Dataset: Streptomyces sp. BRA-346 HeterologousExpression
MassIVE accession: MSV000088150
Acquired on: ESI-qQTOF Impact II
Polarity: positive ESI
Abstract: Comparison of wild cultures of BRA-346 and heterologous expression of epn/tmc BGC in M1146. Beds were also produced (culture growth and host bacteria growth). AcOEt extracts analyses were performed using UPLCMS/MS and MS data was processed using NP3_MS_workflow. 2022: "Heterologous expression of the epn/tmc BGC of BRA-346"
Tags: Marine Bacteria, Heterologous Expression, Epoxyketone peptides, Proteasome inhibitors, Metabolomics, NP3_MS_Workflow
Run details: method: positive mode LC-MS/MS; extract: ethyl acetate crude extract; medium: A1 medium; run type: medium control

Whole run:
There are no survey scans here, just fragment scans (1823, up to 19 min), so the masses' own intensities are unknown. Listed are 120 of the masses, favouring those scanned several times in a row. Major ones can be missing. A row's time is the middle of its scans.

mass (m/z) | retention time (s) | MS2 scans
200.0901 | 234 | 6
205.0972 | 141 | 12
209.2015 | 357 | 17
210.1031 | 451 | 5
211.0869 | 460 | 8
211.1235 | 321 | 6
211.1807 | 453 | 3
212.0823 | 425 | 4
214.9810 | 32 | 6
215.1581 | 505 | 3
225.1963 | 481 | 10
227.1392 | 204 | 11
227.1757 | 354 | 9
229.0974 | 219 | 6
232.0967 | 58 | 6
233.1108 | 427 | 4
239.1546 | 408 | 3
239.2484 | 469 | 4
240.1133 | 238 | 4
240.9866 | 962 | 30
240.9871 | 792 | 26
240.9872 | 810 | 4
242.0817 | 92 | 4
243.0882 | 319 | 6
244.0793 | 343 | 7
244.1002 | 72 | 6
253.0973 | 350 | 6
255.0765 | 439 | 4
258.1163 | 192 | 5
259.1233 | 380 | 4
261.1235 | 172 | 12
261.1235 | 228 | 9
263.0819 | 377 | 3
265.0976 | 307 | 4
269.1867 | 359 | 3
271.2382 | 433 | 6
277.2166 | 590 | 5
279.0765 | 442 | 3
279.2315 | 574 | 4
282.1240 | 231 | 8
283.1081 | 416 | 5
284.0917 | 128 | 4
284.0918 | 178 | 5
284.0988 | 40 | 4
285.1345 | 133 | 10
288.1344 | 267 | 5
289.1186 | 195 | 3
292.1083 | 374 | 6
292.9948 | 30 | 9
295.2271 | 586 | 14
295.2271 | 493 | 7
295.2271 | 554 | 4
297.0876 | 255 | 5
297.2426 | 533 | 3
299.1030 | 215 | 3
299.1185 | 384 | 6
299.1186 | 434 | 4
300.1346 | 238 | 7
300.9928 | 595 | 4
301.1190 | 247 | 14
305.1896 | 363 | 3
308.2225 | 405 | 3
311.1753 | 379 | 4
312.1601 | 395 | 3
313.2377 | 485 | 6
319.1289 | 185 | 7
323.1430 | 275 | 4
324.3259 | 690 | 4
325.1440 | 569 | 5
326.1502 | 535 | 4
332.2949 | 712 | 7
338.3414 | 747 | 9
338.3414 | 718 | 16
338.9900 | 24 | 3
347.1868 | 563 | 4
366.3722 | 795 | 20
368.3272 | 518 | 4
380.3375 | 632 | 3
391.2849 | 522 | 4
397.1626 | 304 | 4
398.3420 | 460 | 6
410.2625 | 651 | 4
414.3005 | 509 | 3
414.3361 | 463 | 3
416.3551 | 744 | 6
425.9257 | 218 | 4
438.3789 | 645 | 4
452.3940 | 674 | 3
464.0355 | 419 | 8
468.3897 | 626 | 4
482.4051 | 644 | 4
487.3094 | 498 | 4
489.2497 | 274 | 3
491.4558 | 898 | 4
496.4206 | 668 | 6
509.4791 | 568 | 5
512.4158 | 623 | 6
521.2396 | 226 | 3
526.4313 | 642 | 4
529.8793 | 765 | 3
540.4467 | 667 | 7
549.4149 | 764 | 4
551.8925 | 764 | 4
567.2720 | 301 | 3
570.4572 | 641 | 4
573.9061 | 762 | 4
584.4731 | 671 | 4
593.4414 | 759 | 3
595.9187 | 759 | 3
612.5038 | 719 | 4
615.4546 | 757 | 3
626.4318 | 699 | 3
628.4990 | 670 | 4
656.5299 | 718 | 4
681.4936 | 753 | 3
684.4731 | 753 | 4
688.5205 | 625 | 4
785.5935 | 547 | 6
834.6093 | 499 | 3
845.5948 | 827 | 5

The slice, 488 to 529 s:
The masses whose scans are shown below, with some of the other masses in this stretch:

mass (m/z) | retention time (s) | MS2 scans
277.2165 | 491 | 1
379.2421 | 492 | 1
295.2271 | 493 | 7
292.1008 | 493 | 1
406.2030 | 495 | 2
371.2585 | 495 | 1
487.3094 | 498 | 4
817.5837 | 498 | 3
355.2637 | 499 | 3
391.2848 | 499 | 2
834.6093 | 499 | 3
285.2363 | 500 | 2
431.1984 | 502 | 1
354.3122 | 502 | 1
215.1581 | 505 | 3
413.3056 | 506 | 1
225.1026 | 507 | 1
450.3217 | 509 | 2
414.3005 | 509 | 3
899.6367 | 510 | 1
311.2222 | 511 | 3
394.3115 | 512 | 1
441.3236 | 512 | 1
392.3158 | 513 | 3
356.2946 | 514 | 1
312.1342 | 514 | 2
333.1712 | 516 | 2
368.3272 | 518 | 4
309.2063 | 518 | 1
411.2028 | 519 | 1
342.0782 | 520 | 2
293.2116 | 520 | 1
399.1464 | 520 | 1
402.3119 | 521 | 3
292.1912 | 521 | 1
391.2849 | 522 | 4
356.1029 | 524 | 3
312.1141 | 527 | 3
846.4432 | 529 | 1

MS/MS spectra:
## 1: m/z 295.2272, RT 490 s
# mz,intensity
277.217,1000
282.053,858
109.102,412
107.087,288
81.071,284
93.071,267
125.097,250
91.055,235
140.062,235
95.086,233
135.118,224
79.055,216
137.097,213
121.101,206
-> Composition C18H31O3+; not identified further. Confidence 1.00.

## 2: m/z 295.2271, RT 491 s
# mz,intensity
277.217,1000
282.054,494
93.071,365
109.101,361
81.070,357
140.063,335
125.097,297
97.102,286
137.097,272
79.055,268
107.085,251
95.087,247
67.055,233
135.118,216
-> Composition C18H31O3+; not identified further. Confidence 1.00.

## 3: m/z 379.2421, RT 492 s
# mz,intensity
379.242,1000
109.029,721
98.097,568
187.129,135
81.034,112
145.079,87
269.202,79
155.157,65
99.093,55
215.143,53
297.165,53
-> Low-mass fragments fit 109.029 C6H5O2+, 98.097 C6H12N+, 81.034 C5H5O+. Formula candidates: C21H35N2O2S+ 0.66. Top candidate: [M+H]+ of C21H34N2O2S. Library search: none.

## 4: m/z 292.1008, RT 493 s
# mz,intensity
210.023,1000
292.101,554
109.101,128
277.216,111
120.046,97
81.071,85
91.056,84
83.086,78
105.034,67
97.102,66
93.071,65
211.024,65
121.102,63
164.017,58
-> Low-mass fragments fit 109.101 C8H13+, 97.102 C7H13+, 93.071 C7H9+, 83.086 C6H11+, 81.071 C6H9+. Formula candidates: C15H18NO3S+ 0.28; C9H19NNaO8+ 0.13. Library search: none.

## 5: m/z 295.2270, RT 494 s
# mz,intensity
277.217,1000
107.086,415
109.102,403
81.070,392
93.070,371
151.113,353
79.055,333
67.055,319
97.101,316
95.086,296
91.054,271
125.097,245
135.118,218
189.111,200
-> Composition C18H31O3+; not identified further. Confidence 1.00.

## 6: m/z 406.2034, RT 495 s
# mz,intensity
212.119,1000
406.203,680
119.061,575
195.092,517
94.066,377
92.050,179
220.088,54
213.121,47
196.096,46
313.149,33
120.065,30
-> Composition C26H24N5+; not identified further. Confidence 0.98. Class: Benzene and substituted derivatives.

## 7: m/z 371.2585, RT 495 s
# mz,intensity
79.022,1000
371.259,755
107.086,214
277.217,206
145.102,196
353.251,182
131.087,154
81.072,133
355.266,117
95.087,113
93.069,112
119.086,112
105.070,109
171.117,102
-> Low-mass fragments fit 145.102 C11H13+, 131.087 C10H11+, 119.086 C9H11+, 107.086 C8H11+, 105.070 C8H9+. Formula: undetermined. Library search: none.

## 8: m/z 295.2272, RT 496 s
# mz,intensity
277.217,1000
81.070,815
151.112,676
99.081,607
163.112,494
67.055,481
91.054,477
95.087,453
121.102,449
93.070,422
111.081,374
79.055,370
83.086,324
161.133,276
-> Composition C18H31O3+; not identified further. Confidence 1.00.

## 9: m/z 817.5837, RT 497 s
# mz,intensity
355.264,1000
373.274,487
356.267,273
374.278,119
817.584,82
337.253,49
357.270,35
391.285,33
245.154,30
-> Composition C48H81O10+; not identified further. Confidence 1.00. Class: Steroids and steroid derivatives.

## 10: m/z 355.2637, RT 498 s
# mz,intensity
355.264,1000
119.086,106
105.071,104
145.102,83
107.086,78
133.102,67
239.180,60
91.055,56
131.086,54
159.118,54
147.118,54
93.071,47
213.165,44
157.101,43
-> Composition C24H35O2+; not identified further. Confidence 1.00. Class: Steroids and steroid derivatives. Possibly formed in the source.

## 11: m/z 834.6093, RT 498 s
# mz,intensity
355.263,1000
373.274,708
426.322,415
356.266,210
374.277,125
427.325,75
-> Composition C48H84NO10+; not identified further. Confidence 0.97. Class: Steroids and steroid derivatives.

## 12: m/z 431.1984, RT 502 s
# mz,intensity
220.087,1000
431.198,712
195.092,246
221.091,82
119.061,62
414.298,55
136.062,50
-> [M+H]+ of C27H22N6; best candidate, uncertain: 2-N,2-N,4-N,6-N-tetraphenyl-1,3,5-triazine-2,4,6-triamine, c1ccc(Nc2nc(Nc3ccccc3)nc(N(c3ccccc3)c3ccccc3)n2)cc1. Confidence 0.64.
Chance of each structure for C27H22N6 [M+H]+: 2-N,2-N,4-N,6-N-tetraphenyl-1,3,5-triazine-2,4,6-triamine, c1ccc(Nc2nc(Nc3ccccc3)nc(N(c3ccccc3)c3ccccc3)n2)cc1 64% | none of these 36%

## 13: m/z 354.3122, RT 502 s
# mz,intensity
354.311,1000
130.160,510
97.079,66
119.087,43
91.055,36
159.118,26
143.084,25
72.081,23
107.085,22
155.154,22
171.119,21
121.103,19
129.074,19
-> Low-mass fragments fit 130.160 C8H20N+, 119.087 C9H11+, 91.055 C7H7+. Formula candidates: C20H40N3O2+ 0.22. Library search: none.

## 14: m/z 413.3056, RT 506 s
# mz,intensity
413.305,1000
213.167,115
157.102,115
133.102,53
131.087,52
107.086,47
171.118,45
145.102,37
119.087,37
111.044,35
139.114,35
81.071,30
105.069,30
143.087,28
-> Composition C27H41O3+; not identified further. Confidence 0.94.

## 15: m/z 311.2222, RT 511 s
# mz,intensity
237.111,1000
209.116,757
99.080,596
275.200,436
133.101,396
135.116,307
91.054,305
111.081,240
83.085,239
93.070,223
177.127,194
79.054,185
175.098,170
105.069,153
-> Composition C18H31O4+; not identified further. Confidence 0.97.

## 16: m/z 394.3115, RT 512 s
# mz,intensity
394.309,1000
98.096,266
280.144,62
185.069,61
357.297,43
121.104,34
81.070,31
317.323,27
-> Low-mass fragments fit 98.096 C6H12N+, 81.070 C6H9+. Formula candidates: C27H40NO+ 0.50. Top candidate: [M+H]+ of C27H39NO. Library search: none.

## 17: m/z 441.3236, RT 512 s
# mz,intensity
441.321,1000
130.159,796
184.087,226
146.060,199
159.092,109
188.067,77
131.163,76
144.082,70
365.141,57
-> Low-mass fragments fit 159.092 C10H11N2+, 130.159 C8H20N+. Formula: undetermined. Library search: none.

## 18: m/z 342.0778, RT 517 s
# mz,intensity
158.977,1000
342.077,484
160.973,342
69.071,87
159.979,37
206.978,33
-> [M+H]+ of C15H17Cl2N3O2, probably Propiconazole, CCCC1COC(Cn2cncn2)(c2ccc(Cl)cc2Cl)O1. Confidence 0.89. Class: Benzene and substituted derivatives.
Chance of each structure for C15H17Cl2N3O2 [M+H]+: Propiconazole, CCCC1COC(Cn2cncn2)(c2ccc(Cl)cc2Cl)O1 89% | none of these 11%

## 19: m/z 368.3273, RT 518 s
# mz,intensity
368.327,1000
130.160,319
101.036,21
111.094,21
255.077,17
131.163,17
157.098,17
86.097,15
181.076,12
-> Low-mass fragments fit 157.098 C7H13N2O2+, 130.160 C8H20N+. Formula candidates: C21H42N3O2+ 0.22. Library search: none.

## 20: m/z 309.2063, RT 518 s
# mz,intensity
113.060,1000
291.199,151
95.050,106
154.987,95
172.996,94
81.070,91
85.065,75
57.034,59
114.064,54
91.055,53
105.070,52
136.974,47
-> Composition C18H29O4+; not identified further. Confidence 0.94.

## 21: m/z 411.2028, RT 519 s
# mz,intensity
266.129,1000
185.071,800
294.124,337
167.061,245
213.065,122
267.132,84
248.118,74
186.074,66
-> Likely CC(C)C(NC(=O)C(NC(=O)c1cc2c(cn1)[nH]c1ccccc12)C(C)C)C(=O)O or a close isomer (C22H26N4O4, [M+H]+). Confidence 0.74. Class: Carboxylic acids and derivatives.

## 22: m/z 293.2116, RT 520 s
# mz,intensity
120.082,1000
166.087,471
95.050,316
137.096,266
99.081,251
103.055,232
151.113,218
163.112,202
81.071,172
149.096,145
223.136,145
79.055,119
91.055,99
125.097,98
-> Low-mass fragments fit 163.112 C11H15O+, 103.055 C8H7+, 99.081 C6H11O+, 95.050 C6H7O+, 81.071 C6H9+. Formula: undetermined. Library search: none.

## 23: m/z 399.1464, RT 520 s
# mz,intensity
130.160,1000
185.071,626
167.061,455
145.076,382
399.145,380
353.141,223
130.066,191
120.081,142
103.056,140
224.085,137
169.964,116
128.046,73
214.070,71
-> Losses from the precursor: CH2O2 to 353.141. Low-mass fragments fit 145.076 C9H9N2+, 130.160 C8H20N+, 130.066 C9H8N+, 120.081 C8H10N+. Often a marker: 130.066 (indole methylene); isomers are possible. Formula: undetermined. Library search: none.

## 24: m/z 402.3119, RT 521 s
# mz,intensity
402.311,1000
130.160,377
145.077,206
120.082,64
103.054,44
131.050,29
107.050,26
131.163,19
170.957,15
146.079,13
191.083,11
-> Best ion formula, uncertain: C24H40N3O2+. Confidence 0.76.

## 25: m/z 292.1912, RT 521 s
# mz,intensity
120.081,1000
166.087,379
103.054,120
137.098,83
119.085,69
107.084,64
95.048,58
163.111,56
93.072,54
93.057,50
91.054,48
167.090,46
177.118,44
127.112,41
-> [M+H]+ of C17H25NO3; best candidate, uncertain: Phe-C8:0, CCCCCCCC(=O)NC(Cc1ccccc1)C(=O)O. Confidence 0.59. Class: Carboxylic acids and derivatives.
Chance of each structure for C17H25NO3 [M+H]+: Phe-C8:0, CCCCCCCC(=O)NC(Cc1ccccc1)C(=O)O 59% | none of these 41%

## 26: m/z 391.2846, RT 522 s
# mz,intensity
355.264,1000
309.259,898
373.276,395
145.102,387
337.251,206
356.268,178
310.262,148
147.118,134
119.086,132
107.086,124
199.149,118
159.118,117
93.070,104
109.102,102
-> Level 2: 12-Ketolithocholic acid | C24H38O4 | [M+H]+ | CC(CCC(=O)O)C1CCC2C3CCC4CC(O)CCC4(C)C3CC(=O)C12C A positional isomer or stereoisomer could give the same spectrum. Compound class: Lipids and lipid-like molecules / Steroids and steroid derivatives.

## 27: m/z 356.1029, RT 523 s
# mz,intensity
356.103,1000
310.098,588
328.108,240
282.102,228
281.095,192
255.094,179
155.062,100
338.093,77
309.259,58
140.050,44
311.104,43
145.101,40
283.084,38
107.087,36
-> Ion C21H14N3O3+, likely [M+H]+ of C21H13N3O3; structure open. Confidence 0.95.
Chance of each structure for C21H13N3O3 [M+H]+: O=C(O)c1cc2c([nH]c3ccccc32)c(=O)c(-c2c[nH]c3ccccc23)n1 33% | Pityriacitrin B, O=C(O)c1cc2c([nH]c3ccccc32)c(C(=O)c2c[nH]c3ccccc23)n1 4% | none of these 63%

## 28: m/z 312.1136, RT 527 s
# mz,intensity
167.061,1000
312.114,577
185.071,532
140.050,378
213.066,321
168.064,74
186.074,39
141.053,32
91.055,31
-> Ion C20H14N3O+, likely [M+H]+ of C20H13N3O; structure open. Confidence 0.97.
Chance of each structure for C20H13N3O [M+H]+: (1H-Indol-3-yl)(9H-pyrido[3,4-b]indol-1-yl)methanone, O=C(c1c[nH]c2ccccc12)c1nccc2c1[nH]c1ccccc12 50% | Marinoquinoline F, O=C(c1c[nH]c2ccccc12)c1nc2ccccc2c2cc[nH]c12 12% | none of these 38%

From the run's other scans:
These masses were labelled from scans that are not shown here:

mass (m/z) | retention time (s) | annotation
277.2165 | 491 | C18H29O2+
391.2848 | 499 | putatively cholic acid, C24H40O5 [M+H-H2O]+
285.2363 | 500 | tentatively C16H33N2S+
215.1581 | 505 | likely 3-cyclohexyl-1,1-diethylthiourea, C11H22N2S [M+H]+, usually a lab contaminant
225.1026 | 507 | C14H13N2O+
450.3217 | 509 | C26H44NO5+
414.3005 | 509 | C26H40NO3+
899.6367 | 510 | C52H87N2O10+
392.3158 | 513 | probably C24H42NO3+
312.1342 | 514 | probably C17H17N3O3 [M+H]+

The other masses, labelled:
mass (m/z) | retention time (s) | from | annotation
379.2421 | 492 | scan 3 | unknown
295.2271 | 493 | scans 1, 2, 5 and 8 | C18H31O3+
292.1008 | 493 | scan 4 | unknown
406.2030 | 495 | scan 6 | C26H24N5+
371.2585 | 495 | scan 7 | unknown
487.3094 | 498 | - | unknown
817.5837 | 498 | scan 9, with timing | probably [2M+H]+ of the molecule that gives 391.2848 (putatively cholic acid)
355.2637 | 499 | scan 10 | C24H35O2+
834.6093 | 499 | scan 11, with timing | probably [2M+NH4]+ of the molecule that gives 391.2848 (putatively cholic acid)
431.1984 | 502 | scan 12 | tentatively 2-N,2-N,4-N,6-N-tetraphenyl-1,3,5-triazine-2,4,6-triamine, C27H22N6 [M+H]+, usually a lab contaminant
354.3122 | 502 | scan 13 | unknown
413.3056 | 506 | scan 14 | C27H41O3+
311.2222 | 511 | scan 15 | C18H31O4+
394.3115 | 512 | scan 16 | unknown
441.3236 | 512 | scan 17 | unknown
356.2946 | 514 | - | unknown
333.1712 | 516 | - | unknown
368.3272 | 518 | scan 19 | unknown
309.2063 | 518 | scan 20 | C18H29O4+
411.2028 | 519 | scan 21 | likely CC(C)C(NC(=O)C(NC(=O)c1cc2c(cn1)[nH]c1ccccc12)C(C)C)C(=O)O or an isomer, C22H26N4O4 [M+H]+
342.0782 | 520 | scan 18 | likely Propiconazole, C15H17Cl2N3O2 [M+H]+
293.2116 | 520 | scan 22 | unknown
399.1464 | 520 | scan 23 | unknown
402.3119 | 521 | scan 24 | tentatively C24H40N3O2+
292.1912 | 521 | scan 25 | tentatively Phe-C8:0, C17H25NO3 [M+H]+
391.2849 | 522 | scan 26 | putatively 12-Ketolithocholic acid, C24H38O4 [M+H]+
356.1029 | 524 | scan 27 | probably C21H13N3O3 [M+H]+
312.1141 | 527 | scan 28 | probably C20H13N3O [M+H]+
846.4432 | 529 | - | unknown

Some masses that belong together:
- At 499 s, 3 masses probably come from one molecule, putatively cholic acid (C24H40O5): 391.2848 [M+H-H2O]+, 817.5837 [2M+H]+ and 834.6093 [2M+NH4]+.